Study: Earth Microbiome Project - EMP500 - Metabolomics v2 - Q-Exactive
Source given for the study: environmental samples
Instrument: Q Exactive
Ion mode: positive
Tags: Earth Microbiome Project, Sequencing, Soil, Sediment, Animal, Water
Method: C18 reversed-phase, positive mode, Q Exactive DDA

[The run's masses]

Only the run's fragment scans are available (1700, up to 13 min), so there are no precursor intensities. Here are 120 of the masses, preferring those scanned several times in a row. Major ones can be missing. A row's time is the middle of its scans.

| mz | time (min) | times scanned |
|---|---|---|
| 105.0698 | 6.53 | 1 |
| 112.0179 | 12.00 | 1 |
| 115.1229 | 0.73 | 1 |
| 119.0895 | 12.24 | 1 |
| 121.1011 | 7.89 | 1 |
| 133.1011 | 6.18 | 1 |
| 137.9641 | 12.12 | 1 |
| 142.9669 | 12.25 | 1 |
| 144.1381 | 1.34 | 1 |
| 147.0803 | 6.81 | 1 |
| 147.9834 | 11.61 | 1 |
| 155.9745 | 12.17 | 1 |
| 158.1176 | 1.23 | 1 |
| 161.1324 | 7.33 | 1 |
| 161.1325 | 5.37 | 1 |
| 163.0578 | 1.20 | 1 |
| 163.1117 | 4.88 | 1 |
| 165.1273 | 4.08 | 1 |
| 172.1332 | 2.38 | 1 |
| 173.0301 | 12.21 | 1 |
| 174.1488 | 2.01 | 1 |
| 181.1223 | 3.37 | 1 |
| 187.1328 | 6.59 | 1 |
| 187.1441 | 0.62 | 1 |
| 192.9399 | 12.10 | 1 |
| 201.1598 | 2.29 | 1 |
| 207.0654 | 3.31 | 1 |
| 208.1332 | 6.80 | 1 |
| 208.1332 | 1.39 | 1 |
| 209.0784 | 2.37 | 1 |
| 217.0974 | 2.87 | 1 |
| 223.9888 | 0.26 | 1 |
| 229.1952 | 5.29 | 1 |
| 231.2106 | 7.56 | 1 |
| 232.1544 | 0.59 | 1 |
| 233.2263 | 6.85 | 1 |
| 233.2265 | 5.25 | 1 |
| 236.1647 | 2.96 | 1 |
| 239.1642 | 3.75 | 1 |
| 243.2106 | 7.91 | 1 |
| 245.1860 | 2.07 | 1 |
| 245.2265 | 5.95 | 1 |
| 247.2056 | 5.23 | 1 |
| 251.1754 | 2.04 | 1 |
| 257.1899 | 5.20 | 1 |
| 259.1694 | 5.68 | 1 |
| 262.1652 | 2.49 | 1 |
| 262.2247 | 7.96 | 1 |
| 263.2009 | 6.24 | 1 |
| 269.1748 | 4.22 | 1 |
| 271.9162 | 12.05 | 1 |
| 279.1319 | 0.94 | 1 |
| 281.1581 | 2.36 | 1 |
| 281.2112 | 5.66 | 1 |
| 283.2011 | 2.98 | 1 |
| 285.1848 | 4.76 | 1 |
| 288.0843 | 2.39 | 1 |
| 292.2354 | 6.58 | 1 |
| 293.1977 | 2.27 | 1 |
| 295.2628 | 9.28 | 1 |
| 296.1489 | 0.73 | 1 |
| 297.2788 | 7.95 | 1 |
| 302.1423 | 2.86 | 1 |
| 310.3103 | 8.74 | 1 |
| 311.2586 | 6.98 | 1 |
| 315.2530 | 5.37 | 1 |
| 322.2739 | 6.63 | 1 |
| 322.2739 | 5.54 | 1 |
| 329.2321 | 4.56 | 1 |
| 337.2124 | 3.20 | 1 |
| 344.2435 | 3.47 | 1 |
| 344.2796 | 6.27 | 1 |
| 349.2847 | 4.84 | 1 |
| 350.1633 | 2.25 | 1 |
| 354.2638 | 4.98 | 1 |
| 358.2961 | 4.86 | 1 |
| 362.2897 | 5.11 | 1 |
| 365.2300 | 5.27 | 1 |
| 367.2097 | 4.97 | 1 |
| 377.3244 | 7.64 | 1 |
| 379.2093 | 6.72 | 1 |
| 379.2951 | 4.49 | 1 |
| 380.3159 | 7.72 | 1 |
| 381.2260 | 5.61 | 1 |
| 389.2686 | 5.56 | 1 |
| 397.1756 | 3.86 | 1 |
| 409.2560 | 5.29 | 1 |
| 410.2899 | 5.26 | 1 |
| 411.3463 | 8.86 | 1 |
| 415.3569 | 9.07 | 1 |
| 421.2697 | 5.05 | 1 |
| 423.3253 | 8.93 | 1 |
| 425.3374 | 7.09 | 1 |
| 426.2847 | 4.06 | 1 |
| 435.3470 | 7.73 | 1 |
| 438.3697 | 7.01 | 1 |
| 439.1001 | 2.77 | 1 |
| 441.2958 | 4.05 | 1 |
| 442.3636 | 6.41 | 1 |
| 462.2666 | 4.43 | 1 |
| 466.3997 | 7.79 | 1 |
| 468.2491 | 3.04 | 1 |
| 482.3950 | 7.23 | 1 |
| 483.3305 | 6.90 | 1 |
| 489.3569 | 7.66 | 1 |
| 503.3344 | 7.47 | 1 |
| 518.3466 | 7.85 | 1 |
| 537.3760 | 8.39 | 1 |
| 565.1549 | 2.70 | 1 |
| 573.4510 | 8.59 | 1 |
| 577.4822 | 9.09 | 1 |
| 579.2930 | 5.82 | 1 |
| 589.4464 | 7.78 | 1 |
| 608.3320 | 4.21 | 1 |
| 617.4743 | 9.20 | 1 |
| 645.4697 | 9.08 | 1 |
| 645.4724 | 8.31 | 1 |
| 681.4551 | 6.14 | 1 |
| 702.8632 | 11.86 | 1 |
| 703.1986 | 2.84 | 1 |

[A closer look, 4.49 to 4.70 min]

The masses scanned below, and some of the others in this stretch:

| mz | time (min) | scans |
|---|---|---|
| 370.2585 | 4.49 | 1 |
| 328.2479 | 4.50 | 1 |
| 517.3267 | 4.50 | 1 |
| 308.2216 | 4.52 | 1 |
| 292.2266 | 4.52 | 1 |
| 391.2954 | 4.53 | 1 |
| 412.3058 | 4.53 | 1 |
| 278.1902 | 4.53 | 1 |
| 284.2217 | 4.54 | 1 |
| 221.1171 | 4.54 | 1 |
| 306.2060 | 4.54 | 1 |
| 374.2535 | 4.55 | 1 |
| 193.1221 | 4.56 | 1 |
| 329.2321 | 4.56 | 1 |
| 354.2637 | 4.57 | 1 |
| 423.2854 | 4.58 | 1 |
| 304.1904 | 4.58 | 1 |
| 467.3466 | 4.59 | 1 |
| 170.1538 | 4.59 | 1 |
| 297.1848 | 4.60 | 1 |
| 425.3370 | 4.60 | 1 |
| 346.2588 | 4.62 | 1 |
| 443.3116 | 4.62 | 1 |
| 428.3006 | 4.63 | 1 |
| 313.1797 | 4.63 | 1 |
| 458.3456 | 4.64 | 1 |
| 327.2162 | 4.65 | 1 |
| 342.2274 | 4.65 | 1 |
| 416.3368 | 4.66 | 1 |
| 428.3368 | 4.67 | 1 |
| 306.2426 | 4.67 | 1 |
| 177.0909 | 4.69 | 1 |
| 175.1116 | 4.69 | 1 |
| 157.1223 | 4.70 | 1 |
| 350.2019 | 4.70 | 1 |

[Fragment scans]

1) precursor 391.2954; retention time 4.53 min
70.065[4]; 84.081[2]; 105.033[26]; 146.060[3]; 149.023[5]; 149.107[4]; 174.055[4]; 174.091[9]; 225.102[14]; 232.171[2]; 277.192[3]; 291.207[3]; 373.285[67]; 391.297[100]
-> Peaks explained: 373.285 C23H37N2O2+, 174.091 C11H12NO+, 149.023 C8H5O3+, 105.033 C7H5O+. Tentative composition C23H39N2O3+.

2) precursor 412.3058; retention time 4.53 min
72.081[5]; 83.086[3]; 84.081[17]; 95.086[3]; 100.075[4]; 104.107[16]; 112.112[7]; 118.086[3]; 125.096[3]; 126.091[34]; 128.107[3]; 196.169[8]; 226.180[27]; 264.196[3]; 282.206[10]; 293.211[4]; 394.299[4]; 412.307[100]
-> Assigned product ions: 226.180 C13H24NO2+, 126.091 C7H12NO+, 104.107 C5H14NO+, 84.081 C5H10N+. Composition C23H42NO5+; not identified further.

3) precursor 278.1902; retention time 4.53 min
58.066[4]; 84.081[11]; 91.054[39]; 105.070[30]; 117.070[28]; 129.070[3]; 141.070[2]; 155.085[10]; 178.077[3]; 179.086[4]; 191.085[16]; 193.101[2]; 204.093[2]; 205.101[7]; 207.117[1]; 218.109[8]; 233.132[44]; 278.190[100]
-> Losses: C2H7N (dimethylamine or ethylamine) to 233.132. Characteristic ions: 91.054 benzyl/tropylium. Putatively Amitriptyline (C20H23N, [M+H]+): CN(C)CCC=C1c2ccccc2CCc2ccccc21

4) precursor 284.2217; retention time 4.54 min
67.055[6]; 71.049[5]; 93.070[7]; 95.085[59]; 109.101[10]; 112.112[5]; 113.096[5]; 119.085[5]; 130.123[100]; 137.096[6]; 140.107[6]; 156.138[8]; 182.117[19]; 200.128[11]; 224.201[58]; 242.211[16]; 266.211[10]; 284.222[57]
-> Composition C16H30NO3+; not identified further.

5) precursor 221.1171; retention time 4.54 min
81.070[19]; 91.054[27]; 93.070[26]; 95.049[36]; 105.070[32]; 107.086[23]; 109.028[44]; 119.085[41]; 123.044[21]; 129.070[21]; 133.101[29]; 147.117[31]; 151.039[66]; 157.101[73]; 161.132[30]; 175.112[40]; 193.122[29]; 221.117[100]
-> Peaks explained: 157.101 C12H13+, 151.039 C8H7O3+, 109.028 C6H5O2+. Composition C13H17O3+; not identified further.
Candidates for C13H18O4 [M+H-H2O]+, with the chance of each: 8-(5-formylfuran-2-yl)octanoic acid, O=Cc1ccc(CCCCCCCC(=O)O)o1: 0.37 | none of these: 0.63

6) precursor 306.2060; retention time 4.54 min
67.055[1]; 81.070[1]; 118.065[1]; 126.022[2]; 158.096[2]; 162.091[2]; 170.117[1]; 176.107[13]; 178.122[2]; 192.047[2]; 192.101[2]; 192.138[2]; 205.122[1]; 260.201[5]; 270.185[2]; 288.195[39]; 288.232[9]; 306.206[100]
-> Assigned ions: 288.195 C18H26NO2+, 260.201 C17H26NO+, 192.101 C11H14NO2+, 178.122 C11H16NO+, 176.107 C11H14NO+, 158.096 C11H12N+. Composition C18H28NO3+; not identified further.

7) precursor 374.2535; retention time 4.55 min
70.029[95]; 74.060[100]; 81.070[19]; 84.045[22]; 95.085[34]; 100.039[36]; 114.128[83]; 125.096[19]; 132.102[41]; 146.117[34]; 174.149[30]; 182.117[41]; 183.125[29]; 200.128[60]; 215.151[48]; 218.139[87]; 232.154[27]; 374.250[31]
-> Assigned product ions: 218.139 C10H20NO4+, 200.128 C10H18NO3+, 182.117 C10H16NO2+, 114.128 C7H16N+, 74.060 C3H8NO+, 70.029 C3H4NO+. Tentative composition C19H36NO6+.

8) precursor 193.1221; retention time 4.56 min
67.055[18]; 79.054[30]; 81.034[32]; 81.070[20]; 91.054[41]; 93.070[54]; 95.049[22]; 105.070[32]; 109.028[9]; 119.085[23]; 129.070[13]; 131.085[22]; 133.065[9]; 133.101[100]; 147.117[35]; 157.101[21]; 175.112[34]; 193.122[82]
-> Fragments: 93.070 C7H9+, 91.054 C7H7+. Composition C12H17O2+; not identified further. May be an in-source fragment.

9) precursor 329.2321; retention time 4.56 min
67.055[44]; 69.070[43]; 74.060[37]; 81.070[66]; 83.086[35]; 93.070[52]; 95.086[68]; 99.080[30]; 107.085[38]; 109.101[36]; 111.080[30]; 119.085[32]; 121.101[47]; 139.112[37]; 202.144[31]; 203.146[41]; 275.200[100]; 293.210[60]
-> Neutral losses: 2 H2O to 293.210, 3 H2O to 275.200. Low-mass fragments fit 95.086 C7H11+, 93.070 C7H9+, 81.070 C6H9+, 69.070 C5H9+, 67.055 C5H7+.

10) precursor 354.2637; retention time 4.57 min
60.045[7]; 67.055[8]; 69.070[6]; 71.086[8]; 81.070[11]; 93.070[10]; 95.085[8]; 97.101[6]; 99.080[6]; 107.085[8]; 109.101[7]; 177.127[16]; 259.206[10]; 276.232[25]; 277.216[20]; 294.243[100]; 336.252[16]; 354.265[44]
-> Assigned ions: 294.243 C18H32NO2+, 277.216 C18H29O2+, 276.232 C18H30NO+. Composition C20H36NO4+; not identified further.

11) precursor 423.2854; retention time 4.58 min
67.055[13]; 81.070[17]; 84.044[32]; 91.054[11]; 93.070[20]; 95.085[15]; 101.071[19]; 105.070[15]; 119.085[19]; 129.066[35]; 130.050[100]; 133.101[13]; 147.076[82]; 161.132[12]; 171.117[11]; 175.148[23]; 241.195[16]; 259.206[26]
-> Assigned product ions: 147.076 C5H11N2O3+, 130.050 C5H8NO3+, 129.066 C5H9N2O2+, 84.044 C4H6NO+. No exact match. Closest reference: FA 18:3 amide of glutamine ([M+H]+ 407.2904), shifted by +15.9949 (+O). Ion C23H39N2O5+, neutral C23H38N2O5. Treat the relationship as a lead only.

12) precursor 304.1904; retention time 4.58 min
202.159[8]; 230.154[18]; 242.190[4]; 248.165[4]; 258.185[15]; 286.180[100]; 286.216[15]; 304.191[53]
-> Assigned ions: 286.180 C18H24NO2+, 258.185 C17H24NO+, 230.154 C15H20NO+, 202.159 C14H20N+. Composition C18H26NO3+; not identified further.

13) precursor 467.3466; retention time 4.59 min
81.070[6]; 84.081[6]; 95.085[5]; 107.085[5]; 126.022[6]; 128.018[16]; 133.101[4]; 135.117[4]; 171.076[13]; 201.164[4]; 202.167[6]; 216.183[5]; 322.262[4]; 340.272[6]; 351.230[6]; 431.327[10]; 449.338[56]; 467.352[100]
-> Candidate ion formulas, none certain: C26H47N2O5+, score 0.87. If right, neutral C26H46N2O5, [M+H]+. Assuming C26H47N2O5+: assigned product ions: 449.338 C26H45N2O4+, 431.327 C26H43N2O3+, 171.076 C7H11N2O3+, 81.070 C6H9+.

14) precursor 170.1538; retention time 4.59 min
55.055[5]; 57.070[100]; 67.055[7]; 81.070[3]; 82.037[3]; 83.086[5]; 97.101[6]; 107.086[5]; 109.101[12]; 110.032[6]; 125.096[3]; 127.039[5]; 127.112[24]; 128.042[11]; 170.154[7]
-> Peaks explained: 127.112 C8H15O+, 109.101 C8H13+, 57.070 C4H9+. Composition C10H20NO+; not identified further.

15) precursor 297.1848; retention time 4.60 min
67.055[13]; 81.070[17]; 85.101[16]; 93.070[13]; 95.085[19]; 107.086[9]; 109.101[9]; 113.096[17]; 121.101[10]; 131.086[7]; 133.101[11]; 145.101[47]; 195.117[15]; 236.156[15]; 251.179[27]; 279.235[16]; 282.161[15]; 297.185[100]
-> Fragments: 251.179 C19H23+, 145.101 C11H13+, 95.085 C7H11+, 81.070 C6H9+. Composition C20H25O2+; not identified further.

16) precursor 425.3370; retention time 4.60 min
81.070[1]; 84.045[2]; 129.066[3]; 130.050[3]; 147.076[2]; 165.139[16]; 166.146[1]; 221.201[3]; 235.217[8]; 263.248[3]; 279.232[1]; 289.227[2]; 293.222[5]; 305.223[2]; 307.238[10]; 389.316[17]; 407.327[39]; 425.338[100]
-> Fragments: 407.327 C24H43N2O3+, 389.316 C24H41N2O2+. Ion C24H45N2O4+, likely [M+H]+ of C24H44N2O4; structure open.

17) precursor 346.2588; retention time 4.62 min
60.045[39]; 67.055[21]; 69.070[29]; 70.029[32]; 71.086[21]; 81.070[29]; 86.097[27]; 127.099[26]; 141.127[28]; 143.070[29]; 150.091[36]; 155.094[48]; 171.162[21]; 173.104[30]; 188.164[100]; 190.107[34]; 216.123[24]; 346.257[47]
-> Assigned ions: 188.164 C10H22NO2+, 150.091 C9H12NO+. Tentative composition C18H36NO5+.

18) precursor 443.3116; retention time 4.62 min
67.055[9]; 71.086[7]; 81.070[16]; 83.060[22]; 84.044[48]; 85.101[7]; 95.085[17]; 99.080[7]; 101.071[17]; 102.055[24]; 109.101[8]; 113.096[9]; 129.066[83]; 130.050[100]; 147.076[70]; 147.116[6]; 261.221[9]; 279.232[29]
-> Assigned product ions: 147.076 C5H11N2O3+, 130.050 C5H8NO3+, 129.066 C5H9N2O2+. Ion C23H43N2O6+, likely [M+H]+ of C23H42N2O6; structure open.

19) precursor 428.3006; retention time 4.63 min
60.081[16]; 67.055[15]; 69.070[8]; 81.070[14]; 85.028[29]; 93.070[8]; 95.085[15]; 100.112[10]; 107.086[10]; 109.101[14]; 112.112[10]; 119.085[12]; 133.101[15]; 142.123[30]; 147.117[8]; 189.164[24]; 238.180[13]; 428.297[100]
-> Assigned product ions: 189.164 C14H21+, 142.123 C8H16NO+, 95.085 C7H11+, 85.028 C4H5O2+, 67.055 C5H7+, 60.081 C3H10N+. [M+H]+ of CAR 16:2;O2, C23H41NO6 (rule-based lipid annotation).

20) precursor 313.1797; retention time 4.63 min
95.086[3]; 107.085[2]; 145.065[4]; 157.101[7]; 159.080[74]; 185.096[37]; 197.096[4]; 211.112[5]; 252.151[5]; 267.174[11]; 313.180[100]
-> Composition C20H25O3+; not identified further.

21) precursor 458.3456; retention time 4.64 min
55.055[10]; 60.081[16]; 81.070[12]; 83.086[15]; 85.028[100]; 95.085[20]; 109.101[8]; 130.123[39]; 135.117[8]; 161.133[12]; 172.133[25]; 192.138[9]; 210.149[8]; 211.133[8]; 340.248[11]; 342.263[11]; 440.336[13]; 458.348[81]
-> Fragment formulas: 172.133 C9H18NO2+, 130.123 C7H16NO+, 95.085 C7H11+, 85.028 C4H5O2+. Fragments are those of a acylcarnitine. Mass fits CAR 18:1;O2, C25H47NO6, as [M+H]+.

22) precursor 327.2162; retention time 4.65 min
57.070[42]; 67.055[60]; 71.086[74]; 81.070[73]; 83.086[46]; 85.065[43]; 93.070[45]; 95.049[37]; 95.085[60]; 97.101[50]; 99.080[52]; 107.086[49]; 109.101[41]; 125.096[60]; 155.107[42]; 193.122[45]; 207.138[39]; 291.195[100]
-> Peaks explained: 81.070 C6H9+, 71.086 C5H11+. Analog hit: FA 18:3;O | [M+H]+ | delta +31.9898 | +O2. That gives C18H30O5 ([M+H]+). The formula is firmer than the structure.

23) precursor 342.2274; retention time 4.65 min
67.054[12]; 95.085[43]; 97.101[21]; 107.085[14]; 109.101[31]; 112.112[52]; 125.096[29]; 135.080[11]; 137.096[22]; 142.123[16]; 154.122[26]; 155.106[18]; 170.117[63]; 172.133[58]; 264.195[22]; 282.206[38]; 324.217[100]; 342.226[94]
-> Assigned product ions: 324.217 C18H30NO4+, 282.206 C16H28NO3+, 172.133 C9H18NO2+, 170.117 C9H16NO2+, 112.112 C7H14N+, 95.085 C7H11+. Composition C18H32NO5+; not identified further.

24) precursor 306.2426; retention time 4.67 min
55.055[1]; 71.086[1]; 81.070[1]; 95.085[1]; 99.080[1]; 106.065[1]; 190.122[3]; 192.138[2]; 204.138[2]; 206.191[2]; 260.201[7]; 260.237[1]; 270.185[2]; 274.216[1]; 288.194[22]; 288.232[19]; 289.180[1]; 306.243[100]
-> Neutral losses: H2O to 288.232, C2H6O to 260.201. Fragment formulas: 288.232 C19H30NO+, 260.201 C17H26NO+, 190.122 C12H16NO+. Composition C19H32NO2+; not identified further.

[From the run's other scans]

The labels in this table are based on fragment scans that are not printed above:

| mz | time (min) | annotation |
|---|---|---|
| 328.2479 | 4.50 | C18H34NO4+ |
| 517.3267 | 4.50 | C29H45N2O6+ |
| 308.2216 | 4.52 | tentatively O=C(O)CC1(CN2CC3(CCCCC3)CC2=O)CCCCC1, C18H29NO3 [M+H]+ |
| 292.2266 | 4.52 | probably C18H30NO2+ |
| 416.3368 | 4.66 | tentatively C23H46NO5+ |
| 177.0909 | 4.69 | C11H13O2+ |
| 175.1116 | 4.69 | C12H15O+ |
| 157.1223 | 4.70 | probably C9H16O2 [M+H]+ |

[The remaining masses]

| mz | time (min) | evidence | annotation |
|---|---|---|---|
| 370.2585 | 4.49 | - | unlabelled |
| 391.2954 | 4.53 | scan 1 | tentatively C23H39N2O3+ |
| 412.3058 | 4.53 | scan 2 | C23H42NO5+ |
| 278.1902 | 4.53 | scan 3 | putatively Amitriptyline, C20H23N [M+H]+ |
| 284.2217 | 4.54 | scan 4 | C16H30NO3+ |
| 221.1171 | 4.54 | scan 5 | C13H17O3+ |
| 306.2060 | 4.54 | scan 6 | C18H28NO3+ |
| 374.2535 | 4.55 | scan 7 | tentatively C19H36NO6+ |
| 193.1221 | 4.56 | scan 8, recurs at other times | C12H17O2+ (perhaps background, or a peak's tail) |
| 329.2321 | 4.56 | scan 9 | unlabelled |
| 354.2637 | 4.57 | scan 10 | C20H36NO4+ |
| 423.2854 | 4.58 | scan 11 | probably C23H38N2O5 [M+H]+ |
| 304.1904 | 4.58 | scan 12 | C18H26NO3+ |
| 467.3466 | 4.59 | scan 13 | unlabelled |
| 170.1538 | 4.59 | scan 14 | C10H20NO+ |
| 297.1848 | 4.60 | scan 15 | C20H25O2+ |
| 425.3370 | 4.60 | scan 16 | probably C24H44N2O4 [M+H]+ |
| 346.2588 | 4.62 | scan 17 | tentatively C18H36NO5+ |
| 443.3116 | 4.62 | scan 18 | probably C23H42N2O6 [M+H]+ |
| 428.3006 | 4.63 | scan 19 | CAR 16:2;O2, C23H41NO6 [M+H]+ |
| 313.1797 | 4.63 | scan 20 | C20H25O3+ |
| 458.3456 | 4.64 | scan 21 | CAR 18:1;O2, C25H47NO6 [M+H]+ |
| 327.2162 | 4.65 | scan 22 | probably C18H30O5 [M+H]+ |
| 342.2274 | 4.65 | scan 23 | C18H32NO5+ |
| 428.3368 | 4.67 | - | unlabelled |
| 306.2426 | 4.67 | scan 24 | C19H32NO2+ |
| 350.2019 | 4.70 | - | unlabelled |